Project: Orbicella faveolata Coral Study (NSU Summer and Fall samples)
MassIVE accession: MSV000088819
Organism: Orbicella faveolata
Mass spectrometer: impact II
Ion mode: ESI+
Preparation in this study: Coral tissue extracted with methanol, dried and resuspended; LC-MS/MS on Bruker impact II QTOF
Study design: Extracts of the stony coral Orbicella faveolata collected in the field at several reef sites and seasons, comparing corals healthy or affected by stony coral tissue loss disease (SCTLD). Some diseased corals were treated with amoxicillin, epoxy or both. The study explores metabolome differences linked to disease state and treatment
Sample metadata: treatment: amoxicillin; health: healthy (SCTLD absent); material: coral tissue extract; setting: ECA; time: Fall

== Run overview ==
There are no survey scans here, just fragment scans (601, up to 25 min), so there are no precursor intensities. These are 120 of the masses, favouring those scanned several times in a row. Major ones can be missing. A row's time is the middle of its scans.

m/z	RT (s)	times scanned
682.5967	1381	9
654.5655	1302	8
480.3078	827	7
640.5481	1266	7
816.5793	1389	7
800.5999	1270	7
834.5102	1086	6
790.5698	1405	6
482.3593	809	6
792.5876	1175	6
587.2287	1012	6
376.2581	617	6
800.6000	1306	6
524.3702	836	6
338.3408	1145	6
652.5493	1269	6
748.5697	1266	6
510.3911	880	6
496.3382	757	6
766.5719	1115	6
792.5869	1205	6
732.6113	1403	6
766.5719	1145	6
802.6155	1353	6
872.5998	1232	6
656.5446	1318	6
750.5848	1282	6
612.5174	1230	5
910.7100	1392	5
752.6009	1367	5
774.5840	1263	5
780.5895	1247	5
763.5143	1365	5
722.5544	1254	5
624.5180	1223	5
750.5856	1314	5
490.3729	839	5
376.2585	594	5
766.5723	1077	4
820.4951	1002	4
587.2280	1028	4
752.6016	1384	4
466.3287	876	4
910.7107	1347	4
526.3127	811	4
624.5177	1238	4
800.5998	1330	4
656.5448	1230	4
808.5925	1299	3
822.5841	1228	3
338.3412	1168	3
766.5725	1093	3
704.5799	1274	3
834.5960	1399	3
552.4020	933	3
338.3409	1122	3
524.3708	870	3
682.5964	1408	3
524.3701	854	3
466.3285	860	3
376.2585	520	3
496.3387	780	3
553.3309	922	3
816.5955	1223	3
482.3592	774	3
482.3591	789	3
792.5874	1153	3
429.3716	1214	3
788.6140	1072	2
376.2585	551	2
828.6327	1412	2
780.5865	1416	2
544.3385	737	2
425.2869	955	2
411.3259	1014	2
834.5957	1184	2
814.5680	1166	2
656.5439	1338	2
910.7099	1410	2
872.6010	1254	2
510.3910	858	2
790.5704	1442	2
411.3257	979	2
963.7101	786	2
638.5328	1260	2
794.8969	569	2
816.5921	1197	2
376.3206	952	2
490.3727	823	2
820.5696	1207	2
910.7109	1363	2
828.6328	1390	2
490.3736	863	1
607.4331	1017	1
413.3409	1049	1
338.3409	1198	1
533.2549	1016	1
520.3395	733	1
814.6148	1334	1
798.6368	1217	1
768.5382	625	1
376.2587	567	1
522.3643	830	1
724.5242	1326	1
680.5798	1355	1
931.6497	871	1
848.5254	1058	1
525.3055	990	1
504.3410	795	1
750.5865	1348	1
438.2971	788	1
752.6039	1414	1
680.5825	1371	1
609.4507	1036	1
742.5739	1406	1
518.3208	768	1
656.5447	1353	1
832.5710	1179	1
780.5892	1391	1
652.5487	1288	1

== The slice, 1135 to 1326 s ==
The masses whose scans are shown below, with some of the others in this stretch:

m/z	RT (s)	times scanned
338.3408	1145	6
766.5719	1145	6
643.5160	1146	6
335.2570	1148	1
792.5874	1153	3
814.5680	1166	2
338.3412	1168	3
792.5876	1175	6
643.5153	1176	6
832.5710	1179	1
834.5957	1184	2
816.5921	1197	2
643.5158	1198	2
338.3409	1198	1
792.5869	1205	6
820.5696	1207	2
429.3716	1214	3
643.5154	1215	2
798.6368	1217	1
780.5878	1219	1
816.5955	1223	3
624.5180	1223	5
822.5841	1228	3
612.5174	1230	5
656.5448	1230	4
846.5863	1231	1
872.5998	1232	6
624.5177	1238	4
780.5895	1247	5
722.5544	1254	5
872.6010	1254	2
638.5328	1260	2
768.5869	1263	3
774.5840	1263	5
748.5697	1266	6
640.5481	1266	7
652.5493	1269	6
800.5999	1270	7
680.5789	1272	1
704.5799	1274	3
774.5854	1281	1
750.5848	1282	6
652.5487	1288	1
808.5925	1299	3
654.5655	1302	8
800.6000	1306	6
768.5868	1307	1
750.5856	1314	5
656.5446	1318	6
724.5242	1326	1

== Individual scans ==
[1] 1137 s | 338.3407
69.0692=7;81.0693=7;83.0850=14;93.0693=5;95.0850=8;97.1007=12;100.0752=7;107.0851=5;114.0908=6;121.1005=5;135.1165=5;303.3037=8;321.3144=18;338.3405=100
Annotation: Neutral losses: NH3 to 321.3144, H2O + NH3 to 303.3037. Likely formula C22H43NO ([M+H]+, ion C22H44NO+). Class: Fatty Acyls.

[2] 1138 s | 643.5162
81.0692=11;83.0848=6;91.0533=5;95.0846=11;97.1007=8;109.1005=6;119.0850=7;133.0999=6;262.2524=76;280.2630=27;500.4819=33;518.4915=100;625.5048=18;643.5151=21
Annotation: Neutral losses: H2O to 625.5048. Likely formula C36H71N2O5P ([M+H]+, ion C36H72N2O5P+).
Structure candidates for C36H71N2O5P [M+H]+, most likely first: CCCCCCCCCC=CCCC=CC(O)C(COP(=O)(O)CCN)NC(=O)CCCCCCCCCCCCCCC (57%) | other (43%)

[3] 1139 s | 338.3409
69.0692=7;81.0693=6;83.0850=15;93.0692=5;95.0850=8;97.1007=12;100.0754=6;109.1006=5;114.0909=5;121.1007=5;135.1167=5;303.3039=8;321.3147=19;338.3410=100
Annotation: Neutral losses: NH3 to 321.3147, H2O + NH3 to 303.3039. Likely formula C22H43NO ([M+H]+, ion C22H44NO+). Class: Fatty Acyls.

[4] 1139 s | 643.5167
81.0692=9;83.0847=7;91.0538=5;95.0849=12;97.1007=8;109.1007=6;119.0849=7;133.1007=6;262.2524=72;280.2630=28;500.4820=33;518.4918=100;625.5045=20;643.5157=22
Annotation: Neutral losses: H2O to 625.5045. Likely formula C36H71N2O5P ([M+H]+, ion C36H72N2O5P+).
Structure candidates for C36H71N2O5P [M+H]+, most likely first: CCCCCCCCCC=CCCC=CC(O)C(COP(=O)(O)CCN)NC(=O)CCCCCCCCCCCCCCC (57%) | other (43%)

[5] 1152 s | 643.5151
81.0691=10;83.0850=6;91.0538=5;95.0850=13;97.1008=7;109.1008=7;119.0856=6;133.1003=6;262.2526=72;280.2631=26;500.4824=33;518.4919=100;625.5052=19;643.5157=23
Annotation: Neutral losses: H2O to 625.5052. Likely formula C36H71N2O5P ([M+H]+, ion C36H72N2O5P+).
Structure candidates for C36H71N2O5P [M+H]+, most likely first: CCCCCCCCCC=CCCC=CC(O)C(COP(=O)(O)CCN)NC(=O)CCCCCCCCCCCCCCC (57%) | other (43%)

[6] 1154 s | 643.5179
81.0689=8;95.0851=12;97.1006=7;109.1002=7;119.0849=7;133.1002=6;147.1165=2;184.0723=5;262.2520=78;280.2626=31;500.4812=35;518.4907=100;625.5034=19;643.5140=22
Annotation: Neutral losses: H2O to 625.5034. Likely formula C36H71N2O5P ([M+H]+, ion C36H72N2O5P+).
Structure candidates for C36H71N2O5P [M+H]+, most likely first: CCCCCCCCCC=CCCC=CC(O)C(COP(=O)(O)CCN)NC(=O)CCCCCCCCCCCCCCC (57%) | other (43%)

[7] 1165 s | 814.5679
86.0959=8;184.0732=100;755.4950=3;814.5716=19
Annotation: Tentative composition C46H82NNaO7P+. This scan alone may not settle the call.

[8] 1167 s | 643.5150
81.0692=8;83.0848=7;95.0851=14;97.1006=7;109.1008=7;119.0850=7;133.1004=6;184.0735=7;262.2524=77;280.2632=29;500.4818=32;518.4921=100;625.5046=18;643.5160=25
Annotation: Neutral losses: H2O to 625.5046. Likely formula C36H71N2O5P ([M+H]+, ion C36H72N2O5P+).
Structure candidates for C36H71N2O5P [M+H]+, most likely first: CCCCCCCCCC=CCCC=CC(O)C(COP(=O)(O)CCN)NC(=O)CCCCCCCCCCCCCCC (57%) | other (43%)

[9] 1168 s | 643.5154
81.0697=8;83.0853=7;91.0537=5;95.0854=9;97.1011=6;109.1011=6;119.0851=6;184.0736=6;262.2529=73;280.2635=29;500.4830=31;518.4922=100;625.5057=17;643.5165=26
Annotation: Neutral losses: H2O to 625.5057. Likely formula C36H71N2O5P ([M+H]+, ion C36H72N2O5P+).
Structure candidates for C36H71N2O5P [M+H]+, most likely first: CCCCCCCCCC=CCCC=CC(O)C(COP(=O)(O)CCN)NC(=O)CCCCCCCCCCCCCCC (57%) | other (43%)

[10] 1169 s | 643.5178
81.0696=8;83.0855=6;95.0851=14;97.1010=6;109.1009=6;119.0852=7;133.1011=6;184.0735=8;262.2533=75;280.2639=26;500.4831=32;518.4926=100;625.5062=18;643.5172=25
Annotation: Neutral losses: H2O to 625.5062. Likely formula C36H71N2O5P ([M+H]+, ion C36H72N2O5P+).
Structure candidates for C36H71N2O5P [M+H]+, most likely first: CCCCCCCCCC=CCCC=CC(O)C(COP(=O)(O)CCN)NC(=O)CCCCCCCCCCCCCCC (57%) | other (43%)

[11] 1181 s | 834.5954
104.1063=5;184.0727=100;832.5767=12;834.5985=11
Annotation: Likely formula C48H84NO8P ([M+H]+, ion C48H85NO8P+).

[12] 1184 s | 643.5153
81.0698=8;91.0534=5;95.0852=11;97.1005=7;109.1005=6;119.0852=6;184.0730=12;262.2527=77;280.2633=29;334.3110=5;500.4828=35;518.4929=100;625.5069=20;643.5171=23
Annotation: Likely formula C36H71N2O5P ([M+H]+, ion C36H72N2O5P+).
Structure candidates for C36H71N2O5P [M+H]+, most likely first: CCCCCCCCCC=CCCC=CC(O)C(COP(=O)(O)CCN)NC(=O)CCCCCCCCCCCCCCC (57%) | other (43%)

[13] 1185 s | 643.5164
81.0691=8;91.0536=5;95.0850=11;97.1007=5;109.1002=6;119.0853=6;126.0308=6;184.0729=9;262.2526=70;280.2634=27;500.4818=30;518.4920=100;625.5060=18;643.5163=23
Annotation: Neutral losses: H2O to 625.5060. Likely formula C36H71N2O5P ([M+H]+, ion C36H72N2O5P+).
Structure candidates for C36H71N2O5P [M+H]+, most likely first: CCCCCCCCCC=CCCC=CC(O)C(COP(=O)(O)CCN)NC(=O)CCCCCCCCCCCCCCC (57%) | other (43%)

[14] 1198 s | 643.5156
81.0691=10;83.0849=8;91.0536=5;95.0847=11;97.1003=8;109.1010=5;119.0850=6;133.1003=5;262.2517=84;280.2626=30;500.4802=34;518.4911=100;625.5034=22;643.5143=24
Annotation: Neutral losses: H2O to 625.5034. Likely formula C36H71N2O5P ([M+H]+, ion C36H72N2O5P+).
Structure candidates for C36H71N2O5P [M+H]+, most likely first: CCCCCCCCCC=CCCC=CC(O)C(COP(=O)(O)CCN)NC(=O)CCCCCCCCCCCCCCC (57%) | other (43%)

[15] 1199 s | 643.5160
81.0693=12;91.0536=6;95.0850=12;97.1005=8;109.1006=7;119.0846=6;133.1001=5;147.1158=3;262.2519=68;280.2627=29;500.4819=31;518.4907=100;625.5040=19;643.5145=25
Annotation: Neutral losses: H2O to 625.5040. Likely formula C36H71N2O5P ([M+H]+, ion C36H72N2O5P+).
Structure candidates for C36H71N2O5P [M+H]+, most likely first: CCCCCCCCCC=CCCC=CC(O)C(COP(=O)(O)CCN)NC(=O)CCCCCCCCCCCCCCC (57%) | other (43%)

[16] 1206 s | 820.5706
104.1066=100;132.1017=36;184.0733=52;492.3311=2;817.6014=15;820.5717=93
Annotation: Small ions: 132.1017 C6H14NO2+, 104.1066 C5H14NO+. Commonly read as 104.1066 (choline), though other structures fit. Formula: undetermined. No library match.

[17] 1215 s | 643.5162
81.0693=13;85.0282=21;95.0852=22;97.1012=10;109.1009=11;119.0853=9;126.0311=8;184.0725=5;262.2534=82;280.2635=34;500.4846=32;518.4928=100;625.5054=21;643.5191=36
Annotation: Neutral losses: H2O to 625.5054. Likely formula C36H71N2O5P ([M+H]+, ion C36H72N2O5P+).
Structure candidates for C36H71N2O5P [M+H]+, most likely first: CCCCCCCCCC=CCCC=CC(O)C(COP(=O)(O)CCN)NC(=O)CCCCCCCCCCCCCCC (57%) | other (43%)

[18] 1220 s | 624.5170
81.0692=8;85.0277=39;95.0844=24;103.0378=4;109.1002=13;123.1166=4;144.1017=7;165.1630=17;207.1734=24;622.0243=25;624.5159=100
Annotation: Small ions: 165.1630 C12H21+, 109.1002 C8H13+, 95.0844 C7H11+, 85.0277 C4H5O2+, 81.0692 C6H9+. Formula: undetermined. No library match.

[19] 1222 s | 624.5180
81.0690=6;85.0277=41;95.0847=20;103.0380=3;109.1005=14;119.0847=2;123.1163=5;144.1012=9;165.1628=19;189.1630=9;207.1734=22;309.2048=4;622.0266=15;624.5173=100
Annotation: Small ions: 165.1628 C12H21+, 109.1005 C8H13+, 95.0847 C7H11+, 85.0277 C4H5O2+, 81.0690 C6H9+. Formula candidates: C37H70NO6+, score 0.68. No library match.

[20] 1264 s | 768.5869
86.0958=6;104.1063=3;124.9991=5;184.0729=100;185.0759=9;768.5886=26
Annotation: [M+H]+ of PC O-36:4, C44H82NO7P (rule-based lipid annotation).

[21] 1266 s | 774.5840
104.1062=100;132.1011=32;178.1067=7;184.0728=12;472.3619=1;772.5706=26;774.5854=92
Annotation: Tentative composition C46H80NO8+.

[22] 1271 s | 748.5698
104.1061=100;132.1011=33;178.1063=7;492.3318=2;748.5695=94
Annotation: Tentative composition C44H78NO8+.

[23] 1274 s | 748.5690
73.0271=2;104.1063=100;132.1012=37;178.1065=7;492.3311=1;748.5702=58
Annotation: Tentative composition C44H78NO8+.

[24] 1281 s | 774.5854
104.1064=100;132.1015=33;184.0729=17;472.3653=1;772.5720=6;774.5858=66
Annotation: Tentative composition C46H80NO8+.

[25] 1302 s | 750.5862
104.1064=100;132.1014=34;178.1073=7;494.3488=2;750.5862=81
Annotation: The ion is C44H80NO8+. Class: Glycerolipids.

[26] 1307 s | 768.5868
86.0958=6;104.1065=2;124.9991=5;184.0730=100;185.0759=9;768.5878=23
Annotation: Level 3: PC O-36:4 | C44H82NO7P | [M+H]+.

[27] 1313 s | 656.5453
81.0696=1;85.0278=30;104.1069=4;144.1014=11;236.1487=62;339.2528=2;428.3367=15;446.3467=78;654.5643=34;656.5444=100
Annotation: DGTS 28:0, C38H73NO7, [M+H]+; DGTS or DGTA betaine lipid by its class-specific fragments.

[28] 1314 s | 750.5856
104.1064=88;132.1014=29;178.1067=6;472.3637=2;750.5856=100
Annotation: The ion is C44H80NO8+.

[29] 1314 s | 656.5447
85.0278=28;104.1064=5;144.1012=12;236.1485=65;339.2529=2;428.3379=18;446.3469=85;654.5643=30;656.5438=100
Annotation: DGTS or DGTA betaine lipid; DGTS 28:0; C38H73NO7; [M+H]+.

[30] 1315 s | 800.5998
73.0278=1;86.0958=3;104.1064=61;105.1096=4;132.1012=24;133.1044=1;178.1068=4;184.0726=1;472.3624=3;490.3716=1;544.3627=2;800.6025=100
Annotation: Tentative composition C48H82NO8+.

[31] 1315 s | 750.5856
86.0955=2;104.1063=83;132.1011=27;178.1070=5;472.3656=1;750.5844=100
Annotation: The ion is C44H80NO8+. Class: Glycerolipids.

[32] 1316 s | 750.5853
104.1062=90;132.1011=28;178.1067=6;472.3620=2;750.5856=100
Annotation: The ion is C44H80NO8+. Class: Glycerolipids.

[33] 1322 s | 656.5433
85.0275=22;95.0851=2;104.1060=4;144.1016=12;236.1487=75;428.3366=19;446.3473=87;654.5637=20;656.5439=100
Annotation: DGTS 28:0, C38H73NO7, [M+H]+; DGTS or DGTA betaine lipid by its class-specific fragments. Only the total of carbons and double bonds is known.

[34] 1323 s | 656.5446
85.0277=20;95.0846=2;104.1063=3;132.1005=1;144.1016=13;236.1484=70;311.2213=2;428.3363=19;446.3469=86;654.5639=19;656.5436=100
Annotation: Lipid: DGTS 28:0 (C38H73NO7, [M+H]+). Only the total of carbons and double bonds is known.

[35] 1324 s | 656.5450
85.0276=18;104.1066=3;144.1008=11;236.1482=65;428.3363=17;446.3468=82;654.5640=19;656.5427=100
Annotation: Level 3: DGTS 28:0 | C38H73NO7 | [M+H]+. Only the total of carbons and double bonds is known.

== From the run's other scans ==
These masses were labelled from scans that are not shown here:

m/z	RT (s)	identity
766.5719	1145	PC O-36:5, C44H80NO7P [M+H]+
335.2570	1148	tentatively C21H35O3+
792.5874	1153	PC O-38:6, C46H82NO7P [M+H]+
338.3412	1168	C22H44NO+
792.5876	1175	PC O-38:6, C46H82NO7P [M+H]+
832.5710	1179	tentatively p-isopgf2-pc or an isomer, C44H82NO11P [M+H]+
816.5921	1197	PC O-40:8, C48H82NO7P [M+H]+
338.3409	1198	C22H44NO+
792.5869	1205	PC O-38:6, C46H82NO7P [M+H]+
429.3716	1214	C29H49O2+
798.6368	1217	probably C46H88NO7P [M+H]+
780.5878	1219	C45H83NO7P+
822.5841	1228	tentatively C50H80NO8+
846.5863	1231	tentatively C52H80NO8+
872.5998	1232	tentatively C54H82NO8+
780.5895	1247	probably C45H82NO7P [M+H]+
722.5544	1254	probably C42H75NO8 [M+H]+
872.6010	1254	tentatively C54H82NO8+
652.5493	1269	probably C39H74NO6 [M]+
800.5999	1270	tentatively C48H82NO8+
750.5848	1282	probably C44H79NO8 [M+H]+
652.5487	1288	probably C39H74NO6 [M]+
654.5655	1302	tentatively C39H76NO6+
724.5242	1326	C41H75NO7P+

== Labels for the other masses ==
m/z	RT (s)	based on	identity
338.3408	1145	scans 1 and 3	probably C22H43NO [M+H]+
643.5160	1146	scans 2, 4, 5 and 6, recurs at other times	probably C36H71N2O5P [M+H]+ (perhaps background, or a peak's tail)
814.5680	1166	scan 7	tentatively C46H82NNaO7P+
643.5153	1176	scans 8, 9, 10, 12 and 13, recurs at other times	probably C36H71N2O5P [M+H]+ (perhaps background, or a peak's tail)
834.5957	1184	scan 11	probably C48H84NO8P [M+H]+
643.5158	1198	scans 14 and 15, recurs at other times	probably C36H71N2O5P [M+H]+ (perhaps background, or a peak's tail)
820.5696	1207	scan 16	no label
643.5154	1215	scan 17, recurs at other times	probably C36H71N2O5P [M+H]+ (perhaps background, or a peak's tail)
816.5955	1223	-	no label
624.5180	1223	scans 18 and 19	no label
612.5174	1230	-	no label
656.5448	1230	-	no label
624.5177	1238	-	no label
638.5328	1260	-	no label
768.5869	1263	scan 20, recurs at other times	PC O-36:4, C44H82NO7P [M+H]+ (perhaps background, or a peak's tail)
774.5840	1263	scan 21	tentatively C46H80NO8+
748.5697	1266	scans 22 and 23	tentatively C44H78NO8+
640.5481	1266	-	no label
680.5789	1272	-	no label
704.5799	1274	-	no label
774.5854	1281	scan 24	tentatively C46H80NO8+
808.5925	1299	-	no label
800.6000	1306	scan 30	tentatively C48H82NO8+
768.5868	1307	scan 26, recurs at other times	PC O-36:4, C44H82NO7P [M+H]+ (perhaps background, or a peak's tail)
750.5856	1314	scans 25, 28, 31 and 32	C44H80NO8+
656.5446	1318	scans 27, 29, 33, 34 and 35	DGTS 28:0, C38H73NO7 [M+H]+